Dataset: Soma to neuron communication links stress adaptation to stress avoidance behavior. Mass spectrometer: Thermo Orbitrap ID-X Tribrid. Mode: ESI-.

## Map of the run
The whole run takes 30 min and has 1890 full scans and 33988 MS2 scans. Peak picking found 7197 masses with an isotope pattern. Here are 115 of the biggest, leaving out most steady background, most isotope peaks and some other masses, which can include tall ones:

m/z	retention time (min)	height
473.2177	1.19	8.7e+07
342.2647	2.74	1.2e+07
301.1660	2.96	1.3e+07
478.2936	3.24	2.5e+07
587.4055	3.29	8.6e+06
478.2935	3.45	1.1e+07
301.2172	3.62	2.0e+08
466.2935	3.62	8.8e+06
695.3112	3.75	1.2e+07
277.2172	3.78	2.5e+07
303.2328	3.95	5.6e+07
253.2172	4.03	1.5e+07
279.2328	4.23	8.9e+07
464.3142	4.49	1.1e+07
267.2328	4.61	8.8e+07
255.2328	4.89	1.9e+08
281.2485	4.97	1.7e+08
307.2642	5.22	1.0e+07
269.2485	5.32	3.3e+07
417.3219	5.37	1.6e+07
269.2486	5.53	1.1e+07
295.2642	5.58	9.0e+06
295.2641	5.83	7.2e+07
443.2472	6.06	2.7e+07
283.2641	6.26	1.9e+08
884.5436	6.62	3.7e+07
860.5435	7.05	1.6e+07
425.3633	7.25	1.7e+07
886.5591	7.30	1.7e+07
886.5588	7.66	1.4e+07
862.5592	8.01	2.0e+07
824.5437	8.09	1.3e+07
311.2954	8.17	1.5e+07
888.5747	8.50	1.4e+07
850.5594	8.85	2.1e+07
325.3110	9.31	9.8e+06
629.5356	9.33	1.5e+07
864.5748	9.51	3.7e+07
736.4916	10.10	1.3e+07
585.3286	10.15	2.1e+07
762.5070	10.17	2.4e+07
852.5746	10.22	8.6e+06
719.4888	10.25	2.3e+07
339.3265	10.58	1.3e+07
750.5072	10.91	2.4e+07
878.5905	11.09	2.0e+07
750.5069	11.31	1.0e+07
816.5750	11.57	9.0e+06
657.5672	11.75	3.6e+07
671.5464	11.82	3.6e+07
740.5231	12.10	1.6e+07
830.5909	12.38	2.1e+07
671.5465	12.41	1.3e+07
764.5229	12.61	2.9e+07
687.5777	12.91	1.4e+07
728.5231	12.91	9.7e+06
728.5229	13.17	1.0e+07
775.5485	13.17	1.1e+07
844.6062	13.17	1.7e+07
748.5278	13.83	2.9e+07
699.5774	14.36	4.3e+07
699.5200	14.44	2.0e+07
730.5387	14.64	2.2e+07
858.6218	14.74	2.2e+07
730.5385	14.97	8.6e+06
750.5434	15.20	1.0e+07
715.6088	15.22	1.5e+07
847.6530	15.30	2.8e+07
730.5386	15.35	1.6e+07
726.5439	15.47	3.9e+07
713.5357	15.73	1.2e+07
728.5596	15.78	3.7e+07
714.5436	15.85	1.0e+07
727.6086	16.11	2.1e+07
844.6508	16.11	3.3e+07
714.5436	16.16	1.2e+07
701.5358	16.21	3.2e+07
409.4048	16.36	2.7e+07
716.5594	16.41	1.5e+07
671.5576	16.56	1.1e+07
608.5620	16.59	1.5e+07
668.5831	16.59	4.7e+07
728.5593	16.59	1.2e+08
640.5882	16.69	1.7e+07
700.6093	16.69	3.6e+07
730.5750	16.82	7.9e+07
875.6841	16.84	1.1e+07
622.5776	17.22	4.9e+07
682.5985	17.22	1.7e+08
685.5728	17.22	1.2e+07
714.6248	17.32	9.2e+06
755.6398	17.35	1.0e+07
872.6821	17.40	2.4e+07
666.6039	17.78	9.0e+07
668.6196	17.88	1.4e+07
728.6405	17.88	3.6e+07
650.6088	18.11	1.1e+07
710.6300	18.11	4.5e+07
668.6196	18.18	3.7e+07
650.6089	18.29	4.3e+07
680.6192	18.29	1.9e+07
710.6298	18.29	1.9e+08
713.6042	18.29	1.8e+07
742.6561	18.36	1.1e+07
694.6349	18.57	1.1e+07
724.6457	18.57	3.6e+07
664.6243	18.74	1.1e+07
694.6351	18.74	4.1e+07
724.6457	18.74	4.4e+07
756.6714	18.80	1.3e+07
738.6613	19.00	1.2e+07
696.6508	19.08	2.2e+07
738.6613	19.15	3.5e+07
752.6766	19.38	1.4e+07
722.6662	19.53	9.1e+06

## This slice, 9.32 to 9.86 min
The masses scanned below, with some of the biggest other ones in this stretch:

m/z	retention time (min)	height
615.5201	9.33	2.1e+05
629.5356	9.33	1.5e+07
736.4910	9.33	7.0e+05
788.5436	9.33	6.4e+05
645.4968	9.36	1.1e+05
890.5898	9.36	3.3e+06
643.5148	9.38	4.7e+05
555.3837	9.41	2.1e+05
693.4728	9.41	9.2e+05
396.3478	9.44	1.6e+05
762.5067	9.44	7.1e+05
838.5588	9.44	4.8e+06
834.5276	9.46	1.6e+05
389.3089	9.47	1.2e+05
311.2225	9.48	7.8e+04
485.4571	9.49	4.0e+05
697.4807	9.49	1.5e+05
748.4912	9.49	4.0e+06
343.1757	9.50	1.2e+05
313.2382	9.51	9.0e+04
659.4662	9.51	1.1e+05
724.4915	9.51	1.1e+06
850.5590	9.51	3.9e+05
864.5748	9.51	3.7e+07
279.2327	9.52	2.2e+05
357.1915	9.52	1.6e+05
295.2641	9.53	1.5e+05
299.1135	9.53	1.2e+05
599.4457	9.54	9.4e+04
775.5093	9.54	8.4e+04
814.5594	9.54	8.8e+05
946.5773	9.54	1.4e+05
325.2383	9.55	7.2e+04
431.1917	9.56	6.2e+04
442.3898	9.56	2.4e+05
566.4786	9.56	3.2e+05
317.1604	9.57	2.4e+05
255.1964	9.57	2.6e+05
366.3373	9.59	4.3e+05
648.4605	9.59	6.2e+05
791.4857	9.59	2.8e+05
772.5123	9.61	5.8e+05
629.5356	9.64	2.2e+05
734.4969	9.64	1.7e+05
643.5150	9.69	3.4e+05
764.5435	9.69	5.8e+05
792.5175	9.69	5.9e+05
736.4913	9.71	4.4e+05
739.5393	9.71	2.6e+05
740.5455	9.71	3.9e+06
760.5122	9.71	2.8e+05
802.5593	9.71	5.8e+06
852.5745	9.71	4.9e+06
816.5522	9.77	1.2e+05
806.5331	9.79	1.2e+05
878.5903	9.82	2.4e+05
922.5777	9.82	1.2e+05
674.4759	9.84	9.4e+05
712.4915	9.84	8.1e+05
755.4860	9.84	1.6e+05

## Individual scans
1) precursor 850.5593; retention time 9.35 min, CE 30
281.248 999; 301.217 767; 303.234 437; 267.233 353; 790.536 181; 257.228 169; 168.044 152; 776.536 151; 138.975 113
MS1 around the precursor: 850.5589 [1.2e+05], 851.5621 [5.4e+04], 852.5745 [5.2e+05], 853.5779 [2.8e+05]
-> phosphatidylcholine; PC 18:1_20:5; C46H80NO8P; [M+HCOO]-.
Peak assignments:
776.536: C45H77O8P-•
301.217: C20H29O2-
281.248: C18H33O2-
267.233: C17H31O2-
257.228: C19H29-
168.044: C4H11NO4P-

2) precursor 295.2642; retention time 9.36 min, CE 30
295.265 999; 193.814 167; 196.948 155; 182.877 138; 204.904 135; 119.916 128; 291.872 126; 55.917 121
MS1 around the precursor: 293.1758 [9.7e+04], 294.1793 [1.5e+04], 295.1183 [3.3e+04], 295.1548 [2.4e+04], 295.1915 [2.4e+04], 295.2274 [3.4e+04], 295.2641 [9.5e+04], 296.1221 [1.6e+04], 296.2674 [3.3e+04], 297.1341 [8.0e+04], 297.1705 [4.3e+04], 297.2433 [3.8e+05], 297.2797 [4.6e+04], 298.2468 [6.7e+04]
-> Ion formula probably C19H35O2-. This scan alone may not settle the call. The spectrum may be mixed.

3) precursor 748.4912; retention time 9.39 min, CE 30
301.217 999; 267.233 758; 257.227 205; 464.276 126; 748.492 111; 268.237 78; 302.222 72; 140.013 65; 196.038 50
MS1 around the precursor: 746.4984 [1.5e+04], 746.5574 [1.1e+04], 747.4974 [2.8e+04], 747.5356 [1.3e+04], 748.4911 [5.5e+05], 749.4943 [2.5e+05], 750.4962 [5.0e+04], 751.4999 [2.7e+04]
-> phosphatidylethanolamine; PE 17:1_20:5; C42H72NO8P; [M-H]-.
Peak assignments:
748.492: precursor
301.217: C20H29O2-
267.233: C17H31O2-
257.227: C19H29-
196.038: C5H11NO5P-
140.013: C2H7NO4P-

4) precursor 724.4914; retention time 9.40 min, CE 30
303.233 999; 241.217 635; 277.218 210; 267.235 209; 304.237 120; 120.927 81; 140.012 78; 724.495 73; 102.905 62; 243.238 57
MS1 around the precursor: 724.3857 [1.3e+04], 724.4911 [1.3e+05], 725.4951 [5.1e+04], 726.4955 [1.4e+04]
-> Lipid: PE 15:0_20:4 (C40H72NO8P, [M-H]-). Chain lengths come from the fragments; sn-positions and double-bond positions are open.
Peak assignments:
724.495: precursor
303.233: C20H31O2-
277.218: C18H29O2-
241.217: C15H29O2-
140.012: C2H7NO4P-

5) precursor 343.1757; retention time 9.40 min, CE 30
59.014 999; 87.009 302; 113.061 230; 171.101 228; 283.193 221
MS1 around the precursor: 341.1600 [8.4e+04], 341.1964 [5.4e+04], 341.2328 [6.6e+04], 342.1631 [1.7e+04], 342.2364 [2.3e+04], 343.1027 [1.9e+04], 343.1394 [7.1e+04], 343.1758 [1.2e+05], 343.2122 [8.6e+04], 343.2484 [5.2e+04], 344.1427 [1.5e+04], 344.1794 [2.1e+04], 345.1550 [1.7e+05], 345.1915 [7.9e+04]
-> Ion formula C17H27O7-; adduct and structure open. Confidence 0.99.
Peak assignments:
113.061: C6H9O2-
87.009: C3H3O3-
59.014: C2H3O2-

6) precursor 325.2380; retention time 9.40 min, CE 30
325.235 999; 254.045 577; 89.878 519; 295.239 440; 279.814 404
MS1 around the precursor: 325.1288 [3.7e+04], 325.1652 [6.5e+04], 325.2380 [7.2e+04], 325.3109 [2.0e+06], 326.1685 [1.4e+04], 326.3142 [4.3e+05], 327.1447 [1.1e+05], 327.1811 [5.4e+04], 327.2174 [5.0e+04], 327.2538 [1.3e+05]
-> Ion formula C19H33O4-; adduct and structure open. This scan alone may not settle the call. The spectrum may be mixed.

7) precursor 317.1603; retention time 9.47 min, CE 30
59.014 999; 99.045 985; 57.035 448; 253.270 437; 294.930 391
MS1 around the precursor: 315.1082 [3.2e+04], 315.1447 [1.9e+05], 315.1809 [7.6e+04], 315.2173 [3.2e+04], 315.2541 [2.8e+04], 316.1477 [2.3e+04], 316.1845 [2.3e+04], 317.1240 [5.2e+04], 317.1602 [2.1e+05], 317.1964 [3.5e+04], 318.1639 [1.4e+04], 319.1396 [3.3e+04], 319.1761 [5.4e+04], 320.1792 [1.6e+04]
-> Ion formula probably C15H25O7-. Confidence 0.80.
Peak assignments:
99.045: C5H7O2-
59.014: C2H3O2-
57.035: C3H5O-

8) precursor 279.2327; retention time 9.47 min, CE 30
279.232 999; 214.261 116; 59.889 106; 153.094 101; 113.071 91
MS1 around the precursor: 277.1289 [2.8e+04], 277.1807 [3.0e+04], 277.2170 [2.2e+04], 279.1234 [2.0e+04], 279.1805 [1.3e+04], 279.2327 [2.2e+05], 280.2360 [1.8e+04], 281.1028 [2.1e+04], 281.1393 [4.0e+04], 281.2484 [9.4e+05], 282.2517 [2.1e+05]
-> Ion formula probably C18H31O2-. This scan alone may not settle the call.

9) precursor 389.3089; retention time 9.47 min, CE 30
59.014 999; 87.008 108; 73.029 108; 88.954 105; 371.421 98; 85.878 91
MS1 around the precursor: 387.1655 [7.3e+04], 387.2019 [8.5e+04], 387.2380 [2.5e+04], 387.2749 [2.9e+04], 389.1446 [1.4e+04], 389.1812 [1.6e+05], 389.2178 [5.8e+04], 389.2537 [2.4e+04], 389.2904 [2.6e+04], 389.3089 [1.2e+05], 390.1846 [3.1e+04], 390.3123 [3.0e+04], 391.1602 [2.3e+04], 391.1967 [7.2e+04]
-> Ranked ion formulas (unconfirmed): C22H45O3S-, score 0.32. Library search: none. The spectrum may be mixed.

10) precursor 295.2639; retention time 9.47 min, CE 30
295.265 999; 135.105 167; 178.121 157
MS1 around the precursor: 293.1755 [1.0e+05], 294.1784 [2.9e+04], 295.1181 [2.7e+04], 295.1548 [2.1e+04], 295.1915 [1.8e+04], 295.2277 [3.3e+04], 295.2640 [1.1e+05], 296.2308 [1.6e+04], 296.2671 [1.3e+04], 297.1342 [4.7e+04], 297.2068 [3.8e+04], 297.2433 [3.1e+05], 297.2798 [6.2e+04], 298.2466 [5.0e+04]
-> Ion formula C19H35O2-; adduct and structure open. This scan alone may not settle the call.

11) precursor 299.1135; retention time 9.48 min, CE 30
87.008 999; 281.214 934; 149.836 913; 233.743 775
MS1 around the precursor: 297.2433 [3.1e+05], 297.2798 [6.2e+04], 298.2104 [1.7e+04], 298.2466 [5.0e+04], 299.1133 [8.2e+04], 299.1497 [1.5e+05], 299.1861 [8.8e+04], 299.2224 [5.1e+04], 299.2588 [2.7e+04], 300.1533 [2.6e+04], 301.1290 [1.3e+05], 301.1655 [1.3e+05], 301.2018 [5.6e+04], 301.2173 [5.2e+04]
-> Ion formula probably C14H19O7-. This scan alone may not settle the call. The spectrum may be mixed.

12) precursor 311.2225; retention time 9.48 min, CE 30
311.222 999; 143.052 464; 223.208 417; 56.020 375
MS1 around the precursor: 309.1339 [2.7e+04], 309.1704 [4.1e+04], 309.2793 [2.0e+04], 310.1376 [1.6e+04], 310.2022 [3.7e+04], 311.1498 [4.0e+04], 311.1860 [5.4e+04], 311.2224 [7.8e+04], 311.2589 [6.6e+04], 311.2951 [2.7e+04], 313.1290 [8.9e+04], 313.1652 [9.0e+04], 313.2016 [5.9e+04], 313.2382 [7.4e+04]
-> Ion formula C18H31O4-; adduct and structure open. This scan alone may not settle the call. The spectrum may be mixed.

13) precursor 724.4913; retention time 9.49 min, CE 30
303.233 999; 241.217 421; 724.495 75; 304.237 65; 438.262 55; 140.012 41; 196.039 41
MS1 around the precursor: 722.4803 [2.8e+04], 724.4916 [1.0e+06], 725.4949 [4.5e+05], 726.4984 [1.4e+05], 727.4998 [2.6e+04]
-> Level 3: PE 15:0_20:4 | C40H72NO8P | [M-H]-. Chain lengths come from the fragments; sn-positions and double-bond positions are open.
Peak assignments:
724.495: precursor
438.262: C20H41NO7P-
303.233: C20H31O2-
241.217: C15H29O2-
196.039: C5H11NO5P-
140.012: C2H7NO4P-

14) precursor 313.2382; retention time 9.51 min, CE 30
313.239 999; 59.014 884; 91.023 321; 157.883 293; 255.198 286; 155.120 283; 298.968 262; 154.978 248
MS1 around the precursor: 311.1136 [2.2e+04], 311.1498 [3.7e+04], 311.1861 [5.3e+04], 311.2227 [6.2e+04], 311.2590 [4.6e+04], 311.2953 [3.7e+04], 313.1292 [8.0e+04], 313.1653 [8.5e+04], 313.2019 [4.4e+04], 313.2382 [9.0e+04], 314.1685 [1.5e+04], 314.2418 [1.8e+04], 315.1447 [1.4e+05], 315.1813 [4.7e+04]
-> Ion formula probably C18H33O4-. The spectrum may be mixed.

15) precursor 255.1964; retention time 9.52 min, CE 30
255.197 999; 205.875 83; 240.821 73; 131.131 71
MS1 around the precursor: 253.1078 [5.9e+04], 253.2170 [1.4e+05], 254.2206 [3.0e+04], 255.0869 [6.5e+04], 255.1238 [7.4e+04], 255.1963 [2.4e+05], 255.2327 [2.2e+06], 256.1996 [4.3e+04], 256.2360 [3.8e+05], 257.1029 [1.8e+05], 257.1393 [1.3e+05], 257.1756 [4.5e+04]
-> Ion formula probably C15H27O3-. This scan alone may not settle the call. The spectrum may be mixed.

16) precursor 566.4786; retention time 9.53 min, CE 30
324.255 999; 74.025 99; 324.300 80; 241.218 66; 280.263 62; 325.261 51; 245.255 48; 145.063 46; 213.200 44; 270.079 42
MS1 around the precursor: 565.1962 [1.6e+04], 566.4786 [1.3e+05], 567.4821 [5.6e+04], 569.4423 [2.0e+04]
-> Likely formula C34H65NO5 ([M-H]-, ion C34H64NO5-). Confidence 0.97. Likely class: Carboxylic acids and derivatives.
Peak assignments:
324.255: C19H34NO3-
241.218: C15H29O2-
74.025: C2H4NO2-
Candidates for C34H65NO5 [M-H]-, with the chance of each:
CC(C)CCCCCCCCCCCC(=O)OC(CCCCCCCCCCCC(C)C)CC(=O)NCC(=O)O 46%
NAGly 15:0/17:0, CCCCCCCCCCCCCCC(=O)OC(CCCCCCCC)CCCCCCCC(=O)NCC(=O)O 8%
something else 46%

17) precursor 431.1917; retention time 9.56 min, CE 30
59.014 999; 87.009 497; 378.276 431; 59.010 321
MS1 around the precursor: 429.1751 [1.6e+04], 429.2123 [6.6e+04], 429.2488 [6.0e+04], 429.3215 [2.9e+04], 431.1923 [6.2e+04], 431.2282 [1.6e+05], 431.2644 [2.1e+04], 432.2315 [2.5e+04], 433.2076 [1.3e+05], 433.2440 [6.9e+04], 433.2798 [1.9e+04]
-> Ion formula C20H31O10-; adduct and structure open. This scan alone may not settle the call. Confidence 0.93. The spectrum may be mixed.
Peak assignments:
87.009: C3H3O3-
59.014: C2H3O2-

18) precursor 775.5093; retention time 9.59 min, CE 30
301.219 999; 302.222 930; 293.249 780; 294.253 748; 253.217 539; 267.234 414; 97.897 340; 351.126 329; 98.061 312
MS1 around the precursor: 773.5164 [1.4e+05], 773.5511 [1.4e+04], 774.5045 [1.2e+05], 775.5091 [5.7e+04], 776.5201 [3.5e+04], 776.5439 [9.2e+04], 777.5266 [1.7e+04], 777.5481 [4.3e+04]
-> Ion formula probably C44H73NO8P-. What was isolated is the M+1 isotope of that ion.

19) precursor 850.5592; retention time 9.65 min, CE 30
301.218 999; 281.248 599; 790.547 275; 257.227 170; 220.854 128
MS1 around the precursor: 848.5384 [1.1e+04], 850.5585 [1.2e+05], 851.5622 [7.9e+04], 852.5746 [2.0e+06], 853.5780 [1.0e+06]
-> Likely formula C46H80NO8P ([M+HCOO]-, ion C47H81NO10P-). Confidence 0.99. Likely class: Glycerophospholipids.
Peak assignments:
301.218: C20H29O2-
281.248: C18H33O2-
257.227: C19H29-

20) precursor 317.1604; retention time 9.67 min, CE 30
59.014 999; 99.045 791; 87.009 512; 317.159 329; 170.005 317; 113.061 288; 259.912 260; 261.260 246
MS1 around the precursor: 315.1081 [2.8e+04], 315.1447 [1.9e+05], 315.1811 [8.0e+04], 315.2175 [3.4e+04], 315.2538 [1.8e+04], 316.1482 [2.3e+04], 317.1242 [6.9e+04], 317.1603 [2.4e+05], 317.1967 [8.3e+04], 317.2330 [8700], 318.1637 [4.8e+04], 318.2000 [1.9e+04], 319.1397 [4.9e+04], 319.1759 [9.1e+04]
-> Ion formula C15H25O7-; adduct and structure open. Confidence 0.92.
Peak assignments:
317.159: precursor
113.061: C6H9O2-
99.045: C5H7O2-
87.009: C3H3O3-
59.014: C2H3O2-

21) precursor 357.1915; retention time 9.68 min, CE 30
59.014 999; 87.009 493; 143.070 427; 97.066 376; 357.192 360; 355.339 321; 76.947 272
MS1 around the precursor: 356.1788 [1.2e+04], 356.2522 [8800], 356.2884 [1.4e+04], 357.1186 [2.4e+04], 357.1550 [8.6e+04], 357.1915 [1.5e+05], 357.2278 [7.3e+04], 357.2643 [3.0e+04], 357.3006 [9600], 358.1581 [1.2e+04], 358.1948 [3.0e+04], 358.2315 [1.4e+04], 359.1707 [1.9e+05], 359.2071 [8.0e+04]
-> Ion formula C18H29O7-; adduct and structure open. Confidence 0.99.
Peak assignments:
357.192: precursor
143.070: C7H11O3-
97.066: C6H9O-
87.009: C3H3O3-
59.014: C2H3O2-

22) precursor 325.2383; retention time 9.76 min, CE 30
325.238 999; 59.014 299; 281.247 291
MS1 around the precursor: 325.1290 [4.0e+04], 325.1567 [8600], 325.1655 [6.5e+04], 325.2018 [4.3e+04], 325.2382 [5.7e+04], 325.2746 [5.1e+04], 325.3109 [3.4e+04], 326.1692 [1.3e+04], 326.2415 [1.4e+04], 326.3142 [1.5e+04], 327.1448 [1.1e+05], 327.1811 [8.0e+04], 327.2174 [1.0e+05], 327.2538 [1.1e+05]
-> Ion formula probably C19H33O4-. This scan alone may not settle the call. Confidence 0.83. The spectrum may be mixed.
Peak assignments:
325.238: precursor
59.014: C2H3O2-

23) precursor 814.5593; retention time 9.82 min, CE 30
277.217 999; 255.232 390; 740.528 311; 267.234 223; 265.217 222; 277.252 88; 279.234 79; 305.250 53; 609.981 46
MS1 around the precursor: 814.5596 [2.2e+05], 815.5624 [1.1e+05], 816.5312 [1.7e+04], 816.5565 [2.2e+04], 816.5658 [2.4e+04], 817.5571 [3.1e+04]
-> [M+CH3COO]- of PC 34:3, C42H78NO8P (rule-based lipid annotation).
Peak assignments:
277.217: C18H29O2-
265.217: C17H29O2-
255.232: C16H31O2-

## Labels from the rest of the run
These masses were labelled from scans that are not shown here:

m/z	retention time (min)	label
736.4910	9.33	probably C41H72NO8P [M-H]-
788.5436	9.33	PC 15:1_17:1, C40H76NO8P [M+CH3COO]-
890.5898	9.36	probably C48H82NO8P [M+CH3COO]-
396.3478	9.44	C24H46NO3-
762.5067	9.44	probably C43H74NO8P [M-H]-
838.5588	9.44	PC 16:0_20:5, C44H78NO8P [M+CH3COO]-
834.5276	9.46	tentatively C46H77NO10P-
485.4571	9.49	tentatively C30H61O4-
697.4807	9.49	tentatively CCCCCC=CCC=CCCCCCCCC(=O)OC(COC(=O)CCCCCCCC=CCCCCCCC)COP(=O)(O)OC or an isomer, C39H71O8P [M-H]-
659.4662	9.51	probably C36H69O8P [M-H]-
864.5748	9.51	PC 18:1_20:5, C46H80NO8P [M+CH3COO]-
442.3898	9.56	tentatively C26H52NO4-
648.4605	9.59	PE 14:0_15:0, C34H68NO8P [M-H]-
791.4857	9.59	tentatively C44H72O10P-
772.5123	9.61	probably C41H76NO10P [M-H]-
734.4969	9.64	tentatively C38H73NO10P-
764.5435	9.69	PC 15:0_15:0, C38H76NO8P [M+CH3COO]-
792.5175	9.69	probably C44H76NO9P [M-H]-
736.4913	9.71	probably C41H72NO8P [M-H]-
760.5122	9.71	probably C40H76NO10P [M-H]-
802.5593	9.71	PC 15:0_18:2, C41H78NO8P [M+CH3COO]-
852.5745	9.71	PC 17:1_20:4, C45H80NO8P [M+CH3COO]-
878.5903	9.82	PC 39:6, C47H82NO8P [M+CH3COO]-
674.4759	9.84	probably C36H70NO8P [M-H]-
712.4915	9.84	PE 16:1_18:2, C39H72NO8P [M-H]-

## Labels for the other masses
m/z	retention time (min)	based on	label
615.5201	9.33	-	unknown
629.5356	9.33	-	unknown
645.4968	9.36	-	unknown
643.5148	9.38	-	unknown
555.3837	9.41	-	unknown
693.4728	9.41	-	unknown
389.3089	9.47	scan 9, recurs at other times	unknown (perhaps background, or a peak's tail)
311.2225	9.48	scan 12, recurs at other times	probably C18H31O4- (the spectrum may be mixed) (perhaps background, or a peak's tail)
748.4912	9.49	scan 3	PE 17:1_20:5, C42H72NO8P [M-H]-
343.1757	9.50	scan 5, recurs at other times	C17H27O7- (perhaps background, or a peak's tail)
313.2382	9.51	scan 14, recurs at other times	tentatively C18H33O4- (the spectrum may be mixed) (perhaps background, or a peak's tail)
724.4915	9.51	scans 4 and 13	PE 15:0_20:4, C40H72NO8P [M-H]-
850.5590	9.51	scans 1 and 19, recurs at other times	PC 18:1_20:5, C46H80NO8P [M+HCOO]- (perhaps background, or a peak's tail)
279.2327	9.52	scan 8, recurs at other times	tentatively C18H31O2- (perhaps background, or a peak's tail)
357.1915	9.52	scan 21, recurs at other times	C18H29O7- (perhaps background, or a peak's tail)
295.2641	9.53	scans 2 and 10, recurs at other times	tentatively C19H35O2- (the spectrum may be mixed) (perhaps background, or a peak's tail)
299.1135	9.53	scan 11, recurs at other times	tentatively C14H19O7- (the spectrum may be mixed) (perhaps background, or a peak's tail)
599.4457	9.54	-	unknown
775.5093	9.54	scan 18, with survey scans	probably an isotope peak of 772.5123
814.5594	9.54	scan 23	PC 34:3, C42H78NO8P [M+CH3COO]-
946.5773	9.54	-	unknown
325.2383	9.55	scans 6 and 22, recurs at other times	probably C19H33O4- (the spectrum may be mixed) (perhaps background, or a peak's tail)
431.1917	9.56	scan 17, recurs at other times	probably C20H31O10- (the spectrum may be mixed) (perhaps background, or a peak's tail)
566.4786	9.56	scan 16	probably C34H65NO5 [M-H]-
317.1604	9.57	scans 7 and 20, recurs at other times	tentatively C15H25O7- (perhaps background, or a peak's tail)
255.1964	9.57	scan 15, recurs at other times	tentatively C15H27O3- (the spectrum may be mixed) (perhaps background, or a peak's tail)
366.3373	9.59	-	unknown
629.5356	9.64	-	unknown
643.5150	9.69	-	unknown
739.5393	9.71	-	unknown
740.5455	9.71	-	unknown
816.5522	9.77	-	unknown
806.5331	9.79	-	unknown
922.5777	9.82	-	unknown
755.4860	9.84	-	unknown